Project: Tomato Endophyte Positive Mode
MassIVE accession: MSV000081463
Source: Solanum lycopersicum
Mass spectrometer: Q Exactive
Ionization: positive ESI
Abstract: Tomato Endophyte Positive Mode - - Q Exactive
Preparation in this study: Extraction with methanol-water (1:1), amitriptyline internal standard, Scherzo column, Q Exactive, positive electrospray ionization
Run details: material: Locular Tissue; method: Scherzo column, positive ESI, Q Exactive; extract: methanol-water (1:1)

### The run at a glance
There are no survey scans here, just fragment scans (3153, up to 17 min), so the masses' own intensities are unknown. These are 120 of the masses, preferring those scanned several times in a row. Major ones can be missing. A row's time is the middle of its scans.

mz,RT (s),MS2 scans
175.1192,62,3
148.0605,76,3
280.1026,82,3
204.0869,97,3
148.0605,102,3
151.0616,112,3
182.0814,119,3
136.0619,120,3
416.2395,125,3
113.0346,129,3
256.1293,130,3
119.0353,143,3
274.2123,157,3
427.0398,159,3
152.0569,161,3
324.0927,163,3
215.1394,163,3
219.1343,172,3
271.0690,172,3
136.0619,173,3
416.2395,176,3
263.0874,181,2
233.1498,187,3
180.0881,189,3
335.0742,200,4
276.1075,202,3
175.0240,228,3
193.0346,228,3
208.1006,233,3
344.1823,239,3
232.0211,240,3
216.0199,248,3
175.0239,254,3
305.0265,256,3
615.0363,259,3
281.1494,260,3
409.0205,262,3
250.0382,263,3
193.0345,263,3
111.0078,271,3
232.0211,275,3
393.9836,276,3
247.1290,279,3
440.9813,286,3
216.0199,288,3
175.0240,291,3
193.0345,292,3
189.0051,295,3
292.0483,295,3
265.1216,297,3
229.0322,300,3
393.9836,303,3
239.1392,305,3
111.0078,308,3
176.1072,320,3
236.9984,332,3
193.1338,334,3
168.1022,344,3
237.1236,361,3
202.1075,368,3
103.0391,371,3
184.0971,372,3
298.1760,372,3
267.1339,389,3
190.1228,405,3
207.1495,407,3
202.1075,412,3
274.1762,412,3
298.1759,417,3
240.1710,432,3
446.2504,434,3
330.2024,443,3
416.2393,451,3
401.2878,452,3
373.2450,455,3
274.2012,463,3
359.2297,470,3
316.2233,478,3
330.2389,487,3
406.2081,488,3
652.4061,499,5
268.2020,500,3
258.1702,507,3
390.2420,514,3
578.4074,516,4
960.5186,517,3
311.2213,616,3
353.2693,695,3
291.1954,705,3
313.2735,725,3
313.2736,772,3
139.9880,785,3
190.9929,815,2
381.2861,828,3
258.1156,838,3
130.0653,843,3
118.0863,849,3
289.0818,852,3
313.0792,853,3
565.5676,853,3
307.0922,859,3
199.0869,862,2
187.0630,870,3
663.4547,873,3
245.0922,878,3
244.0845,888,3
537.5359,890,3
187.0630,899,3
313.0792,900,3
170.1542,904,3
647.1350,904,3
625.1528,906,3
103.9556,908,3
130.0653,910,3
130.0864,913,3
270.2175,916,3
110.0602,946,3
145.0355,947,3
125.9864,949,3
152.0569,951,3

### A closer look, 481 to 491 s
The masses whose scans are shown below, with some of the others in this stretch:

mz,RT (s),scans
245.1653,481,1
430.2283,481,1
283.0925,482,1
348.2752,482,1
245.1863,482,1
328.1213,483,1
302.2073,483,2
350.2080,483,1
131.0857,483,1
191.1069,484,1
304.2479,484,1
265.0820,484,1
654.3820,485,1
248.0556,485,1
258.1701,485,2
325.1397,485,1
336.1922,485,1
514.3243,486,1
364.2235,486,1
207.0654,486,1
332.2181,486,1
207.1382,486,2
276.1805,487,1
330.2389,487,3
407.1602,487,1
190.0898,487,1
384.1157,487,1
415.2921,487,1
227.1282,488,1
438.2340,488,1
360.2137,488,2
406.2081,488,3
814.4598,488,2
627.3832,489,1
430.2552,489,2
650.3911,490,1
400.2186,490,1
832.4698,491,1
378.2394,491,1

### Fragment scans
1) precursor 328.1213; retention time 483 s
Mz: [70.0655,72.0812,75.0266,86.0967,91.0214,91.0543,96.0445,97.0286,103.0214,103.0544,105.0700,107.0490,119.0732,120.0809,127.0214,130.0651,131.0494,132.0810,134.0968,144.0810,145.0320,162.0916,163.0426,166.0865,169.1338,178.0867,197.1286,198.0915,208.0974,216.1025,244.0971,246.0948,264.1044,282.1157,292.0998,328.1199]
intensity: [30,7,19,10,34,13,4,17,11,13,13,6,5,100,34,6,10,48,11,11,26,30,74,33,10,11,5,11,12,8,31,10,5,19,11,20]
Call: Likely formula C15H21NO5S ([M+H]+, ion C15H22NO5S+). Class: Carboxylic acids and derivatives.
Fragment ions:
328.1199 C15H22NO5S+ precursor
292.0998 C15H18NO3S+
282.1157 C14H20NO3S+
246.0948 C14H16NOS+
244.0971 C14H14NO3+
216.1025 C13H14NO2+
208.0974 C11H14NO3+
198.0915 C13H12NO+
178.0867 C10H12NO2+
166.0865 C9H12NO2+
163.0426 C6H11O3S+
162.0916 C10H12NO+
145.0320 C6H9O2S+
144.0810 C10H10N+
134.0968 C9H12N+
132.0810 C9H10N+
131.0494 C9H7O+
130.0651 C9H8N+
127.0214 C6H7OS+
120.0809 C8H10N+
107.0490 C7H7O+
105.0700 C8H9+
103.0544 C8H7+
103.0214 C4H7OS+
97.0286 C5H5O2+
96.0445 C5H6NO+
91.0543 C7H7+
91.0214 C3H7OS+
86.0967 C5H12N+
75.0266 C3H7S+
72.0812 C4H10N+
70.0655 C4H8N+

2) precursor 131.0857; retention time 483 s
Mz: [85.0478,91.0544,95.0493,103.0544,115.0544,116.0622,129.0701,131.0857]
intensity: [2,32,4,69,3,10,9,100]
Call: Composition C10H11+; not identified further.
Fragment ions:
131.0857 C10H11+ precursor
116.0622 C9H8+•
103.0544 C8H7+
91.0544 C7H7+

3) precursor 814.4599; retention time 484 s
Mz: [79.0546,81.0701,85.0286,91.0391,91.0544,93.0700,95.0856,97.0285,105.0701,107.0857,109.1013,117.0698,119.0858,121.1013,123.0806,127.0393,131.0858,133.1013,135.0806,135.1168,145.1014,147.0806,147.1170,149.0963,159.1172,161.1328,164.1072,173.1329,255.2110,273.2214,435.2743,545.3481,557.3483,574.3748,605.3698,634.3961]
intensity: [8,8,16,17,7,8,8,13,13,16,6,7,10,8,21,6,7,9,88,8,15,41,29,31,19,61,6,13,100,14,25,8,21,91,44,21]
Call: Best ion formula, uncertain: C41H68NO15+. A better scan would help confirm this.
Fragment ions:
634.3961 C35H56NO9+
605.3698 C34H53O9+
574.3748 C33H52NO7+
557.3483 C33H49O7+
545.3481 C32H49O7+
435.2743 C25H39O6+
273.2214 C19H29O+
255.2110 C19H27+
173.1329 C13H17+
164.1072 C10H14NO+
161.1328 C12H17+
159.1172 C12H15+
149.0963 C10H13O+
147.1170 C11H15+
147.0806 C10H11O+
145.1014 C11H13+
135.1168 C10H15+
135.0806 C9H11O+
133.1013 C10H13+
131.0858 C10H11+
127.0393 C6H7O3+
123.0806 C8H11O+
121.1013 C9H13+
119.0858 C9H11+
117.0698 C9H9+
109.1013 C8H13+
107.0857 C8H11+
105.0701 C8H9+
97.0285 C5H5O2+
95.0856 C7H11+
93.0700 C7H9+
91.0544 C7H7+
91.0391 C3H7O3+
85.0286 C4H5O2+
81.0701 C6H9+
79.0546 C6H7+

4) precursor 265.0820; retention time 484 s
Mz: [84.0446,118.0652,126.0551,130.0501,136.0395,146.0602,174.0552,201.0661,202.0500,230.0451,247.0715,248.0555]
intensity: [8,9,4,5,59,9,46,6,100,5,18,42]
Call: Composition C12H13N2O5+; not identified further.
Fragment ions:
248.0555 C12H10NO5+
247.0715 C12H11N2O4+
230.0451 C12H8NO4+
202.0500 C11H8NO3+
201.0661 C11H9N2O2+
174.0552 C10H8NO2+
146.0602 C9H8NO+
136.0395 C7H6NO2+
130.0501 C5H8NO3+
126.0551 C6H8NO2+
118.0652 C8H8N+
84.0446 C4H6NO+

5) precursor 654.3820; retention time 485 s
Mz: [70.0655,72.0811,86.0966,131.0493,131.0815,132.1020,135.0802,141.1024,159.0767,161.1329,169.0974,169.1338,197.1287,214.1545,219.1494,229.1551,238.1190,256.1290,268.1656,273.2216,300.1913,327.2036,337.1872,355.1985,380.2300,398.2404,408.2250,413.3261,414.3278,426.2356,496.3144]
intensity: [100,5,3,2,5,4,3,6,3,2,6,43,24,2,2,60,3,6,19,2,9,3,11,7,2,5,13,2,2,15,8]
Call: Likely formula C30H51N7O9 ([M+H]+, ion C30H52N7O9+). Class: Polypeptides.
Fragment ions:
496.3144 C24H42N5O6+
426.2356 C19H32N5O6+
355.1985 C16H27N4O5+
300.1913 C14H26N3O4+
268.1656 C13H22N3O3+
256.1290 C11H18N3O4+
229.1551 C11H21N2O3+
197.1287 C10H17N2O2+
169.1338 C9H17N2O+
169.0974 C8H13N2O2+
141.1024 C7H13N2O+
131.0815 C5H11N2O2+
72.0811 C4H10N+
70.0655 C4H8N+

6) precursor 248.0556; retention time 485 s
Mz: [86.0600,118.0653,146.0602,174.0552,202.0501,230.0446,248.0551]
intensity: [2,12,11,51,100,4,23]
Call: Composition C12H10NO5+; not identified further.
Fragment ions:
248.0551 C12H10NO5+ precursor
202.0501 C11H8NO3+
174.0552 C10H8NO2+
146.0602 C9H8NO+
118.0653 C8H8N+

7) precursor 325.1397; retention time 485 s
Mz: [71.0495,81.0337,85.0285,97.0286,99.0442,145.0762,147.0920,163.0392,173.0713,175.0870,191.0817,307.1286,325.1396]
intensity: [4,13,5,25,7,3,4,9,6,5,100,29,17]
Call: [M+H]+ of C15H20N2O6, probably Quinoxalinedione + 2Methyl +, Cc1cc2[nH]c(=O)c(=O)n(CC(O)C(O)C(O)CO)c2cc1C. Class: Diazanaphthalenes.
Fragment ions:
325.1396 C15H21N2O6+ precursor
307.1286 C15H19N2O5+
191.0817 C10H11N2O2+ from *n1c(=O)c(=O)[nH]c2cc(C)c(C)cc21
175.0870 C10H11N2O+
173.0713 C10H9N2O+
163.0392 C9H7O3+
147.0920 C9H11N2+
99.0442 C5H7O2+
97.0286 C5H5O2+
85.0285 C4H5O2+
81.0337 C5H5O+
71.0495 C4H7O+
Chance of each structure for C15H20N2O6 [M+H]+:
Quinoxalinedione + 2Methyl +, Cc1cc2[nH]c(=O)c(=O)n(CC(O)C(O)C(O)CO)c2cc1C: 0.78
something else: 0.22

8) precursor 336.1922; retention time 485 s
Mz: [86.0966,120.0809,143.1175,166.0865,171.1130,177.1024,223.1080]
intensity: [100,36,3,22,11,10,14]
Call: Tentatively Ile-Gly-Phe, CCC(C)C(N)C(=O)NCC(=O)NC(Cc1ccccc1)C(=O)O or a related isomer (C17H25N3O4, [M+H]+). Class: Polypeptides.
Fragment ions:
223.1080 C11H15N2O3+
177.1024 C10H13N2O+
171.1130 C8H15N2O2+
166.0865 C9H12NO2+
120.0809 C8H10N+
86.0966 C5H12N+

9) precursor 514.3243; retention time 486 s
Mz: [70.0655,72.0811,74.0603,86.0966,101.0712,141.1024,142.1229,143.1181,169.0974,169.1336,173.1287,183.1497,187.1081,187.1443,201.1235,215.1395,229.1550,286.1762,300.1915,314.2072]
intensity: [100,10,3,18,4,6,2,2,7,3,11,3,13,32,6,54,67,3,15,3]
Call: Likely formula C24H43N5O7 ([M+H]+, ion C24H44N5O7+). Class: Polypeptides.
Fragment ions:
300.1915 C14H26N3O4+
229.1550 C11H21N2O3+
215.1395 C10H19N2O3+
201.1235 C9H17N2O3+
187.1443 C9H19N2O2+
187.1081 C8H15N2O3+
173.1287 C8H17N2O2+
169.0974 C8H13N2O2+
141.1024 C7H13N2O+
101.0712 C4H9N2O+
86.0966 C5H12N+
72.0811 C4H10N+
70.0655 C4H8N+

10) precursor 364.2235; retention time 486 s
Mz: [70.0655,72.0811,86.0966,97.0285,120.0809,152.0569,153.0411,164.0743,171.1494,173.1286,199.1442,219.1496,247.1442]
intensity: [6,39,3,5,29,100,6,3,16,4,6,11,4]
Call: Composition C19H30N3O4+; not identified further. A better scan would help confirm this.

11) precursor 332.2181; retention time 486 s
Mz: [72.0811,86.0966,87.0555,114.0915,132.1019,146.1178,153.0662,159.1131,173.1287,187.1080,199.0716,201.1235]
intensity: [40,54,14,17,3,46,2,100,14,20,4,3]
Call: Likely formula C15H29N3O5 ([M+H]+, ion C15H30N3O5+).
Fragment ions:
187.1080 C8H15N2O3+
173.1287 C8H17N2O2+
159.1131 C7H15N2O2+
146.1178 C7H16NO2+
114.0915 C6H12NO+
87.0555 C3H7N2O+
86.0966 C5H12N+
72.0811 C4H10N+

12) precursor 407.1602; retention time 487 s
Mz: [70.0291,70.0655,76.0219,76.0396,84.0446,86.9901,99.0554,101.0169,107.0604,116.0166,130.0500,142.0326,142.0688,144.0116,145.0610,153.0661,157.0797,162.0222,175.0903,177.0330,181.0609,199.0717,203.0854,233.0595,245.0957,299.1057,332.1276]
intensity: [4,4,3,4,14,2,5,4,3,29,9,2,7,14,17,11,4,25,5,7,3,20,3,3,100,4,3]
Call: Best ion formula, uncertain: C15H27N4O7S+.
Fragment ions:
245.0957 C10H17N2O3S+
199.0717 C8H11N2O4+
175.0903 C7H15N2OS+
162.0222 C5H8NO3S+
157.0797 C7H13N2S+
153.0661 C7H9N2O2+
145.0610 C5H9N2O3+
144.0116 C5H6NO2S+
142.0688 C7H12NS+
130.0500 C5H8NO3+
116.0166 C4H6NOS+
101.0169 C3H5N2S+
99.0554 C4H7N2O+
84.0446 C4H6NO+

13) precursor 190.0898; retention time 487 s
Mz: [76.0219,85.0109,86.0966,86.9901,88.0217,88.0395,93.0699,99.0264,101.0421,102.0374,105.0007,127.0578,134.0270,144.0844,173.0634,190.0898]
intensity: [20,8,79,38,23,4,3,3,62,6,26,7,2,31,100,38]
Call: Tentatively 2-(2-methylpropyl)-1,3-thiazolidine-4-carboxylic acid, CC(C)CC1NC(C(=O)O)CS1 (C8H15NO2S, [M+H]+). Class: Carboxylic acids and derivatives.
Fragment ions:
190.0898 C8H16NO2S+ precursor
173.0634 C8H13O2S+
144.0844 C7H14NS+
127.0578 C7H11S+
105.0007 C3H5O2S+
102.0374 C4H8NS+
101.0421 C5H9S+
88.0217 C3H6NS+
86.9901 C3H3OS+
86.0966 C5H12N+
85.0109 C4H5S+
76.0219 C2H6NS+
Chance of each structure for C8H15NO2S [M+H]+:
2-(2-methylpropyl)-1,3-thiazolidine-4-carboxylic acid, CC(C)CC1NC(C(=O)O)CS1: 0.68
2-butan-2-yl-1,3-thiazolidine-4-carboxylic acid, CCC(C)C1NC(C(=O)O)CS1: 0.05
something else: 0.27

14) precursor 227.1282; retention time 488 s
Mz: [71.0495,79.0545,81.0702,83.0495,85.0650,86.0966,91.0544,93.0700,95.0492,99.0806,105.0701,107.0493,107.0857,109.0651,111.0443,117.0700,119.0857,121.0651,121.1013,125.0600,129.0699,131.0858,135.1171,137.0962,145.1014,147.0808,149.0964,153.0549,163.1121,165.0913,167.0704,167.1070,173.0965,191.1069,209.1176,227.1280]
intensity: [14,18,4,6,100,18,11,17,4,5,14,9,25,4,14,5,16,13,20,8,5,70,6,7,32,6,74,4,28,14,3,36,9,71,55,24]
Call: Losses from the precursor: H2O to 209.1176, 2 H2O to 191.1069, C2H4O2 to 167.1070, CH2O2 + H2O to 163.1121. Small ions: 163.1121 C11H15O+, 149.0964 C10H13O+, 137.0962 C9H13O+, 135.1171 C10H15+, 125.0600 C7H9O2+, 121.1013 C9H13+, 121.0651 C8H9O+, 119.0857 C9H11+, 111.0443 C6H7O2+, 107.0857 C8H11+, 107.0493 C7H7O+, 105.0701 C8H9+, 99.0806 C6H11O+, 93.0700 C7H9+, 91.0544 C7H7+, 86.0966 C5H12N+, 85.0650 C5H9O+, 83.0495 C5H7O+, 79.0545 C6H7+, 71.0495 C4H7O+. Commonly read as 86.0966 (leucine or isoleucine immonium), though other structures fit.

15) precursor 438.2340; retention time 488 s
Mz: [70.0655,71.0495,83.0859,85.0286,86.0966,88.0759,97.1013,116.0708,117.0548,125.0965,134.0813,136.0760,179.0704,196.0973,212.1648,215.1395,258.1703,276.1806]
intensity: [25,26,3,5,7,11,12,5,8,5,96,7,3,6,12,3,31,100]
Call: Best ion formula, uncertain: C19H36NO10+.
Fragment ions:
276.1806 C13H26NO5+
258.1703 C13H24NO4+
212.1648 C12H22NO2+
196.0973 C10H14NO3+
136.0760 C8H10NO+
134.0813 C5H12NO3+
125.0965 C8H13O+
117.0548 C5H9O3+
116.0708 C5H10NO2+
97.1013 C7H13+
88.0759 C4H10NO+
86.0966 C5H12N+
85.0286 C4H5O2+
71.0495 C4H7O+
70.0655 C4H8N+

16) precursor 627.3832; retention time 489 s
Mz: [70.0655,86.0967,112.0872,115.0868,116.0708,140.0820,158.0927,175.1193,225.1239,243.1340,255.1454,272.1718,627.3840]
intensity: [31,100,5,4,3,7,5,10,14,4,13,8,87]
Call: Best ion formula, uncertain: C28H51N8O8+.
Fragment ions:
627.3840 C28H51N8O8+ precursor
272.1718 C11H22N5O3+
255.1454 C11H19N4O3+
243.1340 C11H19N2O4+
225.1239 C11H17N2O3+
175.1193 C6H15N4O2+
158.0927 C6H12N3O2+
140.0820 C6H10N3O+
115.0868 C5H11N2O+
112.0872 C5H10N3+
86.0967 C5H12N+
70.0655 C4H8N+

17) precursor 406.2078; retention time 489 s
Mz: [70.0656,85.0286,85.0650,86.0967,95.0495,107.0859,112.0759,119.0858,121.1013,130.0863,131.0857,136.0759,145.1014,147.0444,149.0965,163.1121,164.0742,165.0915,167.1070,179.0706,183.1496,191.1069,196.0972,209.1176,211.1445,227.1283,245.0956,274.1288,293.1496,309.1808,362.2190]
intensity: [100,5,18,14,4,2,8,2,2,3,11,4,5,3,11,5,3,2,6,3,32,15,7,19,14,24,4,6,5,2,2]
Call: Composition C18H32NO9+; not identified further.
Fragment ions:
274.1288 C12H20NO6+
227.1283 C12H19O4+
209.1176 C12H17O3+
196.0972 C10H14NO3+
191.1069 C12H15O2+
167.1070 C10H15O2+
163.1121 C11H15O+
149.0965 C10H13O+
145.1014 C11H13+
131.0857 C10H11+
95.0495 C6H7O+
85.0650 C5H9O+
85.0286 C4H5O2+

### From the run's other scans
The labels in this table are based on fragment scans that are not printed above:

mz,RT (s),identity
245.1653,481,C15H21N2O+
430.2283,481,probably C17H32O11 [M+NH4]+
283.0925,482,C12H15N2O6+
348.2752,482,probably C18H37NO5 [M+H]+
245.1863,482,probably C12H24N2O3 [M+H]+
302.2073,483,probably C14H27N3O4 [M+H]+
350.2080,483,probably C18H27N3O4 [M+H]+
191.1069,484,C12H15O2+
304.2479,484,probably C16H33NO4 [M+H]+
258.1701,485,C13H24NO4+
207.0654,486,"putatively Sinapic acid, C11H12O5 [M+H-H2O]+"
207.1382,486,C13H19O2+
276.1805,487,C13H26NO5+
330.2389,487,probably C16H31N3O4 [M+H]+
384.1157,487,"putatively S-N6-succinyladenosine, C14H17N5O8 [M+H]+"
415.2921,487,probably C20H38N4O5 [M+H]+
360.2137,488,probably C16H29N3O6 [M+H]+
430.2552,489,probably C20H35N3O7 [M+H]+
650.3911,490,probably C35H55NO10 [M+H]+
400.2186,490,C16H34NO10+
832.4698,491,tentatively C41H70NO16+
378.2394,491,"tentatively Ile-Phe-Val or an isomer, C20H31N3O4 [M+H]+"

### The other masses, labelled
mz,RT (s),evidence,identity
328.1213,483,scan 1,probably C15H21NO5S [M+H]+
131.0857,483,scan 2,C10H11+
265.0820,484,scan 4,C12H13N2O5+
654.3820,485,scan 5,probably C30H51N7O9 [M+H]+
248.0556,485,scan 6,C12H10NO5+
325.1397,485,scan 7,"likely Quinoxalinedione + 2Methyl +, C15H20N2O6 [M+H]+"
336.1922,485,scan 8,"tentatively Ile-Gly-Phe or an isomer, C17H25N3O4 [M+H]+"
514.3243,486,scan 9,probably C24H43N5O7 [M+H]+
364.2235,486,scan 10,probably C19H30N3O4+
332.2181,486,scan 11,probably C15H29N3O5 [M+H]+
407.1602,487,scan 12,tentatively C15H27N4O7S+
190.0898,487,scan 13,"tentatively 2-(2-methylpropyl)-1,3-thiazolidine-4-carboxylic acid, C8H15NO2S [M+H]+"
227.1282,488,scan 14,unassigned
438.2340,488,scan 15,tentatively C19H36NO10+
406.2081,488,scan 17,C18H32NO9+
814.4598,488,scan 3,tentatively C41H68NO15+
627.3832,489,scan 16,tentatively C28H51N8O8+